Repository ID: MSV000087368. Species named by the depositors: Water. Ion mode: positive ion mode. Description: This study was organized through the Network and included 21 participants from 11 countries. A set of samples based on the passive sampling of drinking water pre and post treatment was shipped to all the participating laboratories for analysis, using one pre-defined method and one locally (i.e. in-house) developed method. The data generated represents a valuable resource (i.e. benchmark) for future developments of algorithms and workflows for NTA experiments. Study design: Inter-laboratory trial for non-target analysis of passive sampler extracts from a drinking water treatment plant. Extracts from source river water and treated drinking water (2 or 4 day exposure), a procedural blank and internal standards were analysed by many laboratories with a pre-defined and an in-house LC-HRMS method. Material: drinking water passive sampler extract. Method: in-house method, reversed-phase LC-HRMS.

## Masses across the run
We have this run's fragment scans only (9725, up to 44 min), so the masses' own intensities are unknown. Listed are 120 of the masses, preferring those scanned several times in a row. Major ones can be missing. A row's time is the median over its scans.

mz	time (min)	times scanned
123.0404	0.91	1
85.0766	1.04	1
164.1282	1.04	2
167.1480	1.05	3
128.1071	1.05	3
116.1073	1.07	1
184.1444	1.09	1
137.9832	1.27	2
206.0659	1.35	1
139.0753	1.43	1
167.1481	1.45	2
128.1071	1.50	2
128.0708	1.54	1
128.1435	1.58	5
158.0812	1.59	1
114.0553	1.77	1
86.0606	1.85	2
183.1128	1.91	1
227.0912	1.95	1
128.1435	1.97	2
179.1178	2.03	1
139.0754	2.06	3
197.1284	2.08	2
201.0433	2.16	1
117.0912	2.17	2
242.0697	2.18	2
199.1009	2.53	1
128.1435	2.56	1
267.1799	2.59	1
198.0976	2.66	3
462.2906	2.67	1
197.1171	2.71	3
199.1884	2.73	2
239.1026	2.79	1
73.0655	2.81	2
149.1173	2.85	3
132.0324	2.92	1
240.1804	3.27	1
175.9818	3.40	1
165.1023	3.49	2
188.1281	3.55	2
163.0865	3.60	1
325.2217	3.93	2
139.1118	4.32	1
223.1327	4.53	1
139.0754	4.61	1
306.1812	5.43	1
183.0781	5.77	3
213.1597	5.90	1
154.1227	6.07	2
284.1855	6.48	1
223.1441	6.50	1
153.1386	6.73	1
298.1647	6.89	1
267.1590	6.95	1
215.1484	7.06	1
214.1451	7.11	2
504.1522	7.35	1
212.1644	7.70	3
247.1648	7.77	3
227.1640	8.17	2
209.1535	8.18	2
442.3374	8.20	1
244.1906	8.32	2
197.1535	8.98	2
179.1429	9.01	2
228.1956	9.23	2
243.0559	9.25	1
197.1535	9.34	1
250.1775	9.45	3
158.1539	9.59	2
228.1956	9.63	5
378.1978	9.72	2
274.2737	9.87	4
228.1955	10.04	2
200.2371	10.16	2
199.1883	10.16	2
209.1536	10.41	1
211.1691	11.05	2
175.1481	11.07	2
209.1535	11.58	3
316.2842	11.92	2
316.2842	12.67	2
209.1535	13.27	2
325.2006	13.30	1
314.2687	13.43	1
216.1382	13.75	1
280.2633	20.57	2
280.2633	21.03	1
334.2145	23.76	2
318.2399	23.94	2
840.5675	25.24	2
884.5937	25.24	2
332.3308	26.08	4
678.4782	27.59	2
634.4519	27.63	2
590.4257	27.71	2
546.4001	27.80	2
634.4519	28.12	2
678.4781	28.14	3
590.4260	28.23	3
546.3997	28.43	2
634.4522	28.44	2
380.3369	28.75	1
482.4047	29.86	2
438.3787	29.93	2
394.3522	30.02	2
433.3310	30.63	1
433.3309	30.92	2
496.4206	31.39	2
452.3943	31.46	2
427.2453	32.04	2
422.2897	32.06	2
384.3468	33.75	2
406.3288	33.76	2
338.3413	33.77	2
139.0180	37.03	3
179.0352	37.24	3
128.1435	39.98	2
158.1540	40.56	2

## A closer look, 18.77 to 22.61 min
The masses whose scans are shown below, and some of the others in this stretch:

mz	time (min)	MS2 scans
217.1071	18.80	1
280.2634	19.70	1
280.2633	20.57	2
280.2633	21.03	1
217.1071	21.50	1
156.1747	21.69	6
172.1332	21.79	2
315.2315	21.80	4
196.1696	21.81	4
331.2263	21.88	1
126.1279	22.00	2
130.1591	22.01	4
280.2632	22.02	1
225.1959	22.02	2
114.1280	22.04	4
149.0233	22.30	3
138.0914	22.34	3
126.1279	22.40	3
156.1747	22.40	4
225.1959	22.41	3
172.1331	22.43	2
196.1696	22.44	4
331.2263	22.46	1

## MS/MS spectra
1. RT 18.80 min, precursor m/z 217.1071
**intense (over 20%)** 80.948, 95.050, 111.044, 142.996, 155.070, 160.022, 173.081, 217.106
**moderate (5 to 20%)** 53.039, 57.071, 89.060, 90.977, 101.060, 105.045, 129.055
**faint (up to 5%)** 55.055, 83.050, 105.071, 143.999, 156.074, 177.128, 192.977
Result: Ion formula probably C10H17O5+. Confidence 0.52.
Peaks: 217.106: precursor; 173.081: C8H13O4+ loss of C2H4O; 155.070: C8H11O3+ loss of C2H6O2; 129.055: C6H9O3+ loss of C4H8O2; 111.044: C6H7O2+; 101.060: C5H9O2+; 95.050: C6H7O+; 89.060: C4H9O2+; 83.050: C5H7O+; 57.071: C4H9+; 55.055: C4H7+; 53.039: C4H5+

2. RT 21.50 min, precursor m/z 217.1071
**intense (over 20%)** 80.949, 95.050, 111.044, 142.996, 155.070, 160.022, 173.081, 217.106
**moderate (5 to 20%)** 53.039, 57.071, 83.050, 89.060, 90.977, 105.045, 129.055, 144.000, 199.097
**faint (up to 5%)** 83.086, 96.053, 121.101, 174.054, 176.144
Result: Ion formula probably C10H17O5+. Confidence 0.52.
Peaks: 217.106: precursor; 199.097: C10H15O4+ loss of H2O; 173.081: C8H13O4+ loss of C2H4O; 155.070: C8H11O3+ loss of C2H6O2; 129.055: C6H9O3+ loss of C4H8O2; 111.044: C6H7O2+; 95.050: C6H7O+; 89.060: C4H9O2+; 83.050: C5H7O+; 57.071: C4H9+; 53.039: C4H5+

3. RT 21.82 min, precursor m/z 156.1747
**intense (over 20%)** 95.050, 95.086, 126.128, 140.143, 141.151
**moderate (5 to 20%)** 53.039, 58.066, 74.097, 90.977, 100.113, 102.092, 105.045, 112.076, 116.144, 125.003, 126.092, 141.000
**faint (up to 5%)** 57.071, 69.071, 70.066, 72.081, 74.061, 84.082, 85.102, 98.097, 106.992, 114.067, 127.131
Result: Composition C10H22N+; not identified further. This scan alone may not settle the call. Confidence 0.91.
Peaks: 140.143: C9H18N+ loss of CH4; 126.128: C8H16N+ loss of C2H6; 116.144: C7H18N+ loss of C3H4; 100.113: C6H14N+ loss of C4H8; 74.097: C4H12N+ loss of C6H10; 58.066: C3H8N+ loss of C7H14; 57.071: C4H9+ loss of C6H13N; 53.039: C4H5+

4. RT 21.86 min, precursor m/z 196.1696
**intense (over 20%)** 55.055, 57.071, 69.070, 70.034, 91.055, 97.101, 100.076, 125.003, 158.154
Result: Composition C12H22NO+; not identified further. Confidence 0.95.
Peaks: 158.154: C9H20NO+ loss of C3H2; 100.076: C5H10NO+ loss of C7H12; 97.101: C7H13+ loss of C5H9NO; 91.055: C7H7+; 69.070: C5H9+; 57.071: C4H9+; 55.055: C4H7+

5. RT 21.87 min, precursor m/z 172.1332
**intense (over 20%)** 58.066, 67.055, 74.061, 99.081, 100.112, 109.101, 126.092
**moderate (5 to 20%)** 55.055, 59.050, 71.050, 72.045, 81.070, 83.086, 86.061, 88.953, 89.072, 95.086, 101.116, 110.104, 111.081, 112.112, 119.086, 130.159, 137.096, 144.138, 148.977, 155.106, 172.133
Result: Composition C9H18NO2+; not identified further. Confidence 1.00.
Peaks: 172.133: precursor; 155.106: C9H15O2+ loss of NH3; 137.096: C9H13O+ loss of H2O + NH3; 119.086: C9H11+ loss of 2 H2O + NH3; 111.081: C7H11O+ loss of C2H7NO; 109.101: C8H13+ loss of CH5NO2; 99.081: C6H11O+ loss of C3H7NO; 95.086: C7H11+ loss of C2H7NO2; 83.086: C6H11+ loss of C3H7NO2; 81.070: C6H9+ loss of C3H9NO2; 71.050: C4H7O+; 67.055: C5H7+; 59.050: C3H7O+; 55.055: C4H7+

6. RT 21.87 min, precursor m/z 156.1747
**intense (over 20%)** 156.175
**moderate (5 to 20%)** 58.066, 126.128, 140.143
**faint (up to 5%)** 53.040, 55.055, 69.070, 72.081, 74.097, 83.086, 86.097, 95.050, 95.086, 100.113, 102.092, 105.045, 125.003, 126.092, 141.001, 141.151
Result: Composition C10H22N+; not identified further. Confidence 1.00.
Possible structures for C10H22N [M]+ (probability): 0.10 1,1,4,4-tetramethylazepan-1-ium, CC1(C)CCC[N+](C)(C)CC1; 0.04 1,1,2,2,3,3-hexamethylpyrrolidin-1-ium, CC1(C)CC[N+](C)(C)C1(C)C; 0.86 other
Peaks: 156.175: precursor; 140.143: C9H18N+ loss of CH4; 126.128: C8H16N+ loss of C2H6; 100.113: C6H14N+ loss of C4H8; 86.097: C5H12N+ loss of C5H10; 83.086: C6H11+ loss of C4H11N; 74.097: C4H12N+ loss of C6H10; 72.081: C4H10N+ loss of C6H12; 69.070: C5H9+ loss of C5H13N; 58.066: C3H8N+ loss of C7H14; 55.055: C4H7+; 53.040: C4H5+

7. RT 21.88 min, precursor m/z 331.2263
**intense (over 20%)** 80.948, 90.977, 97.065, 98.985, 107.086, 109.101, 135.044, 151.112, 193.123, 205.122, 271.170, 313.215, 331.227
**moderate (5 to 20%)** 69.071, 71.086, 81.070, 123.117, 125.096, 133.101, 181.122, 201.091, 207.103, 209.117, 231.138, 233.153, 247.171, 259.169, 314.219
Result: Composition C21H31O3+; not identified further. Confidence 1.00.
Peaks: 331.227: precursor; 271.170: C18H23O2+ loss of C3H8O; 259.169: C17H23O2+ loss of C4H8O; 233.153: C15H21O2+ loss of C6H10O; 231.138: C15H19O2+; 209.117: C12H17O3+; 205.122: C13H17O2+; 201.091: C13H13O2+; 193.123: C12H17O2+; 181.122: C11H17O2+; 151.112: C10H15O+; 135.044: C8H7O2+; 133.101: C10H13+; 125.096: C8H13O+; 123.117: C9H15+; 109.101: C8H13+; 107.086: C8H11+; 97.065: C6H9O+; 81.070: C6H9+; 71.086: C5H11+; 69.071: C5H9+

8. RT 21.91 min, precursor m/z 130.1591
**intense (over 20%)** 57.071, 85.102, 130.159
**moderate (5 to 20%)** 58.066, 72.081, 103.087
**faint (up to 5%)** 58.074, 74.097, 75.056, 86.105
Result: Composition C8H20N+; not identified further. Confidence 0.97. Class: Organonitrogen compounds.
Peaks: 130.159: precursor; 85.102: C6H13+ loss of C2H7N; 74.097: C4H12N+ loss of C4H8; 72.081: C4H10N+ loss of C4H10; 58.066: C3H8N+ loss of C5H12; 57.071: C4H9+ loss of C4H11N

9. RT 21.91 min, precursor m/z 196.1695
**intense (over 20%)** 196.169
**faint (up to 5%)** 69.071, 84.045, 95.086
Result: C12H22NO+; most likely C12H21NO as [M+H]+. No structure assigned. Confidence 0.92.
Possible structures for C12H21NO [M+H]+ (probability): 0.15 Cornifronin A, CCCCC(C)C=C(C)C=CC(N)=O; 0.85 other
Peaks: 196.169: precursor; 95.086: C7H11+; 84.045: C4H6NO+; 69.071: C5H9+

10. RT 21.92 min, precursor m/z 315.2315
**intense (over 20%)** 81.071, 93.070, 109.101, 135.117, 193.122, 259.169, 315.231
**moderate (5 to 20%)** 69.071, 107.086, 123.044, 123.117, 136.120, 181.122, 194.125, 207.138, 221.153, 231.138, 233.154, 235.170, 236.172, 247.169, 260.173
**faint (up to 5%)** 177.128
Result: C21H31O2+; most likely C21H30O2 as [M+H]+. No structure assigned. Confidence 0.95.
Possible structures for C21H30O2 [M+H]+ (probability): 0.21 delta9-Tetrahydrocannabinol, CCCCCc1cc(O)c2c(c1)OC(C)(C)C1CCC(C)=CC21; 0.19 Cannabidiol, C=C(C)C1CCC(C)=CC1c1c(O)cc(CCCCC)cc1O; 0.04 Isotetrahydrocannabinol, C=C(C)C1CCC2(C)CC1c1c(O)cc(CCCCC)cc1O2; 0.04 C=C(C)C1CCC=C(C)C1c1c(O)cc(CCCCC)cc1O; 0.04 CC=CC1CCC(C)=CC1c1c(O)cc(CCCCC)cc1O; 0.48 other
Peaks: 315.231: precursor; 259.169: C17H23O2+ loss of C4H8; 247.169: C16H23O2+ loss of C5H8; 235.170: C15H23O2+ loss of C6H8; 233.154: C15H21O2+ loss of C6H10; 231.138: C15H19O2+ loss of C6H12; 221.153: C14H21O2+ loss of C7H10; 207.138: C13H19O2+; 193.122: C12H17O2+; 181.122: C11H17O2+; 135.117: C10H15+; 123.117: C9H15+; 123.044: C7H7O2+; 109.101: C8H13+; 107.086: C8H11+; 93.070: C7H9+; 81.071: C6H9+; 69.071: C5H9+

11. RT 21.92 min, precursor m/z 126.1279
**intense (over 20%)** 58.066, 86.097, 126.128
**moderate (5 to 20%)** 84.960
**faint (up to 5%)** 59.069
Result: Composition C8H16N+; not identified further. Possibly formed in the source. Confidence 0.98.
Peaks: 126.128: precursor; 86.097: C5H12N+ loss of C3H4; 58.066: C3H8N+ loss of C5H8

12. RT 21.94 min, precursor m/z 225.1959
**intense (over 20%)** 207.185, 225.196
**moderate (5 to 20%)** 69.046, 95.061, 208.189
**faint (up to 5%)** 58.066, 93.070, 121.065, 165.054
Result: C13H25N2O+; most likely C13H24N2O as [M+H]+. No structure assigned. Confidence 0.96.
Possible structures for C13H24N2O [M+H]+ (probability): 0.36 1-(1H-imidazol-2-yl)decan-1-ol, CCCCCCCCCC(O)c1ncc[nH]1; 0.12 1-(1H-imidazol-2-yl)decan-2-ol, CCCCCCCCC(O)Cc1ncc[nH]1; 0.04 CCCCCCCCCC(O)c1cnc[nH]1 (in silico); 0.48 other
Peaks: 225.196: precursor; 207.185: C13H23N2+ loss of H2O; 95.061: C5H7N2+; 93.070: C7H9+; 69.046: C3H5N2+

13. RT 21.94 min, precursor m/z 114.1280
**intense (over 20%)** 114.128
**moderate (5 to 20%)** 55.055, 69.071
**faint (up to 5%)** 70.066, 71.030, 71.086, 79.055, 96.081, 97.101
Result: C7H16N+; most likely C7H15N as [M+H]+. No structure assigned. Confidence 0.99.
Possible structures for C7H15N [M+H]+ (probability): 0.10 Azocane, C1CCCNCCC1; 0.04 2,6-Dimethylpiperidine, CC1CCCC(C)N1; 0.03 hept-6-en-1-amine, C=CCCCCCN; 0.03 N-ethenyl-3-methylbutan-1-amine, C=CNCCC(C)C; 0.80 other
Peaks: 114.128: precursor; 97.101: C7H13+ loss of NH3; 71.086: C5H11+ loss of C2H5N; 70.066: C4H8N+ loss of C3H8; 69.071: C5H9+ loss of C2H7N; 55.055: C4H7+ loss of C3H9N

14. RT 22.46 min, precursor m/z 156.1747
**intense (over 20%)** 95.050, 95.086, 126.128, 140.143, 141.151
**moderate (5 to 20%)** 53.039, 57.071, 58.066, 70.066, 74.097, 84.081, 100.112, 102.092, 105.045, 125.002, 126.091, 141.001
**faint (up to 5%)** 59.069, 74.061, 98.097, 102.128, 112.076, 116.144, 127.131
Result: Composition C10H22N+; not identified further. Confidence 0.98.
Peaks: 140.143: C9H18N+ loss of CH4; 126.128: C8H16N+ loss of C2H6; 116.144: C7H18N+ loss of C3H4; 100.112: C6H14N+ loss of C4H8; 98.097: C6H12N+ loss of C4H10; 84.081: C5H10N+ loss of C5H12; 74.097: C4H12N+ loss of C6H10; 70.066: C4H8N+ loss of C6H14; 58.066: C3H8N+ loss of C7H14; 57.071: C4H9+ loss of C6H13N; 53.039: C4H5+

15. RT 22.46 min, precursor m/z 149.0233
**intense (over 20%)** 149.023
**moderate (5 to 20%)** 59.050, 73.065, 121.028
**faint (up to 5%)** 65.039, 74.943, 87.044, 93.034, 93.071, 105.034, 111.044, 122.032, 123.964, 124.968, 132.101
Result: Composition C8H5O3+; not identified further. Possibly formed in the source. Confidence 1.00.
Peaks: 149.023: precursor; 121.028: C7H5O2+ loss of CO; 105.034: C7H5O+ loss of CO2; 93.034: C6H5O+ loss of C2O2; 65.039: C5H5+ loss of C3O3

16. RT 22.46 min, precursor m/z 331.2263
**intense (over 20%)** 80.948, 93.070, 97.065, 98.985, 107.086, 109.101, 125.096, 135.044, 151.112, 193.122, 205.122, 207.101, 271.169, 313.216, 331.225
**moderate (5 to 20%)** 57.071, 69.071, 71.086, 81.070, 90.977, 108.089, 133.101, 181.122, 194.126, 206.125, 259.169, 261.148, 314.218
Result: Composition C21H31O3+; not identified further. Confidence 1.00.
Peaks: 331.225: precursor; 313.216: C21H29O2+ loss of H2O; 271.169: C18H23O2+ loss of C3H8O; 261.148: C16H21O3+ loss of C5H10; 259.169: C17H23O2+ loss of C4H8O; 207.101: C12H15O3+; 205.122: C13H17O2+; 193.122: C12H17O2+; 181.122: C11H17O2+; 151.112: C10H15O+; 135.044: C8H7O2+; 133.101: C10H13+; 125.096: C8H13O+; 109.101: C8H13+; 107.086: C8H11+; 97.065: C6H9O+; 93.070: C7H9+; 81.070: C6H9+; 71.086: C5H11+; 69.071: C5H9+; 57.071: C4H9+

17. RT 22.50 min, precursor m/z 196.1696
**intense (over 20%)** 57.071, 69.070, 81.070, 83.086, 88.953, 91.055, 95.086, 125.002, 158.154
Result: Composition C12H22NO+; not identified further. Confidence 0.99.
Peaks: 158.154: C9H20NO+ loss of C3H2; 95.086: C7H11+; 91.055: C7H7+; 83.086: C6H11+; 81.070: C6H9+; 69.070: C5H9+; 57.071: C4H9+

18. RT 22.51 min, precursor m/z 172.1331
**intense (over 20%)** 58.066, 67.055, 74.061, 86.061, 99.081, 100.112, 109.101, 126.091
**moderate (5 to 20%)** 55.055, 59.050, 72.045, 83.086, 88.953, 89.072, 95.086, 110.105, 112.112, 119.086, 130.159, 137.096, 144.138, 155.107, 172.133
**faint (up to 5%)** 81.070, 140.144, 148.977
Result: Composition C9H18NO2+; not identified further. Confidence 1.00.
Peaks: 172.133: precursor; 155.107: C9H15O2+ loss of NH3; 137.096: C9H13O+ loss of H2O + NH3; 119.086: C9H11+ loss of 2 H2O + NH3; 109.101: C8H13+ loss of CH5NO2; 99.081: C6H11O+ loss of C3H7NO; 95.086: C7H11+ loss of C2H7NO2; 83.086: C6H11+ loss of C3H7NO2; 81.070: C6H9+ loss of C3H9NO2; 67.055: C5H7+; 59.050: C3H7O+; 55.055: C4H7+

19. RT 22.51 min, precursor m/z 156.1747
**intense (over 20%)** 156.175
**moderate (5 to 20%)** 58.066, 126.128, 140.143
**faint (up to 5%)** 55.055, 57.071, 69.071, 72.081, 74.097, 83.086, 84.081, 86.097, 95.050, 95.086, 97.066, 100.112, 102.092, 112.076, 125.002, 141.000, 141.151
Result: Composition C10H22N+; not identified further. Confidence 1.00.
Possible structures for C10H22N [M]+ (probability): 0.10 1,1,4,4-tetramethylazepan-1-ium, CC1(C)CCC[N+](C)(C)CC1; 0.04 1,1,2,2,3,3-hexamethylpyrrolidin-1-ium, CC1(C)CC[N+](C)(C)C1(C)C; 0.86 other
Peaks: 156.175: precursor; 140.143: C9H18N+ loss of CH4; 126.128: C8H16N+ loss of C2H6; 100.112: C6H14N+ loss of C4H8; 86.097: C5H12N+ loss of C5H10; 84.081: C5H10N+ loss of C5H12; 83.086: C6H11+ loss of C4H11N; 74.097: C4H12N+ loss of C6H10; 72.081: C4H10N+ loss of C6H12; 69.071: C5H9+ loss of C5H13N; 58.066: C3H8N+ loss of C7H14; 57.071: C4H9+ loss of C6H13N; 55.055: C4H7+

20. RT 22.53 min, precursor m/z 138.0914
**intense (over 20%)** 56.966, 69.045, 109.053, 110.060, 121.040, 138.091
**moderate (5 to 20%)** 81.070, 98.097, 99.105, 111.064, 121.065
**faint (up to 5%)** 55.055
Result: C8H12NO+; most likely C8H11NO as [M+H]+. No structure assigned. Confidence 0.95.
Possible structures for C8H11NO [M+H]+ (probability): 0.15 4-(ethylamino)phenol, CCNc1ccc(O)cc1; 0.85 other
Peaks: 138.091: precursor; 121.065: C8H9O+ loss of NH3; 110.060: C6H8NO+ loss of C2H4; 109.053: C6H7NO+•; 81.070: C6H9+ loss of C2H3NO

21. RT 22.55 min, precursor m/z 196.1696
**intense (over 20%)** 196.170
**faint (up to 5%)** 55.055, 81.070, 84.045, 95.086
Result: Composition C12H22NO+; not identified further. Confidence 1.00.
Peaks: 196.170: precursor; 95.086: C7H11+; 84.045: C4H6NO+; 81.070: C6H9+; 55.055: C4H7+

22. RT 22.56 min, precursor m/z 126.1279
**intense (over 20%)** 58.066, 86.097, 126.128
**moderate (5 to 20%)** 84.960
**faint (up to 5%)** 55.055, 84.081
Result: Composition C8H16N+; not identified further. Possibly formed in the source. Confidence 0.98.
Peaks: 126.128: precursor; 86.097: C5H12N+ loss of C3H4; 58.066: C3H8N+ loss of C5H8

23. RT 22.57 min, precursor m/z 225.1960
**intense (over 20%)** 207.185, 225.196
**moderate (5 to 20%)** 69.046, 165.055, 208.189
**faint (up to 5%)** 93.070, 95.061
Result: C13H25N2O+; most likely C13H24N2O as [M+H]+. No structure assigned. Confidence 0.96.
Possible structures for C13H24N2O [M+H]+ (probability): 0.36 1-(1H-imidazol-2-yl)decan-1-ol, CCCCCCCCCC(O)c1ncc[nH]1; 0.12 1-(1H-imidazol-2-yl)decan-2-ol, CCCCCCCCC(O)Cc1ncc[nH]1; 0.04 CCCCCCCCCC(O)c1cnc[nH]1 (in silico); 0.48 other
Peaks: 225.196: precursor; 207.185: C13H23N2+ loss of H2O; 69.046: C3H5N2+

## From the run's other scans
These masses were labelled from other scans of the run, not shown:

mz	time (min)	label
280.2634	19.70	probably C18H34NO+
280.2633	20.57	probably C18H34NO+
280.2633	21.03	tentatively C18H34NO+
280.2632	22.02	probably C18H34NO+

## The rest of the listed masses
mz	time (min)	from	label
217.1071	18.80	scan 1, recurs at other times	tentatively C10H17O5+ (perhaps background, or a peak's tail)
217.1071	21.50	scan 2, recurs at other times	tentatively C10H17O5+ (perhaps background, or a peak's tail)
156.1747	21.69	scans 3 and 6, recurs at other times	probably C10H22N+ (perhaps background, or a peak's tail)
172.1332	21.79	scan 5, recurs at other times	C9H18NO2+ (perhaps background, or a peak's tail)
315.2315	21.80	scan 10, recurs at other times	probably C21H30O2 [M+H]+ (perhaps background, or a peak's tail)
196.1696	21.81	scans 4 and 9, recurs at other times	probably C12H21NO [M+H]+ (perhaps background, or a peak's tail)
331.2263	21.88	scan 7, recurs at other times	C21H31O3+ (perhaps background, or a peak's tail)
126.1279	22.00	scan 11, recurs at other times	probably C8H16N+ (perhaps background, or a peak's tail)
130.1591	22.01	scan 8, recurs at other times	C8H20N+ (perhaps background, or a peak's tail)
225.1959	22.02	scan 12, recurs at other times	probably C13H24N2O [M+H]+ (perhaps background, or a peak's tail)
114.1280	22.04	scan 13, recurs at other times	probably C7H15N [M+H]+ (perhaps background, or a peak's tail)
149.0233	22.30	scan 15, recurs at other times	C8H5O3+ (perhaps background, or a peak's tail)
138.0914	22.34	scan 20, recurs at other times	probably C8H11NO [M+H]+ (perhaps background, or a peak's tail)
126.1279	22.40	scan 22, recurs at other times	probably C8H16N+ (perhaps background, or a peak's tail)
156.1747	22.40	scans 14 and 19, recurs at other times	C10H22N+ (perhaps background, or a peak's tail)
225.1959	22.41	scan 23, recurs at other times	probably C13H24N2O [M+H]+ (perhaps background, or a peak's tail)
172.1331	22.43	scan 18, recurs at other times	C9H18NO2+ (perhaps background, or a peak's tail)
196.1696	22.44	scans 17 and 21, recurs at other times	C12H22NO+ (perhaps background, or a peak's tail)
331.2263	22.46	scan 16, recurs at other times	C21H31O3+ (perhaps background, or a peak's tail)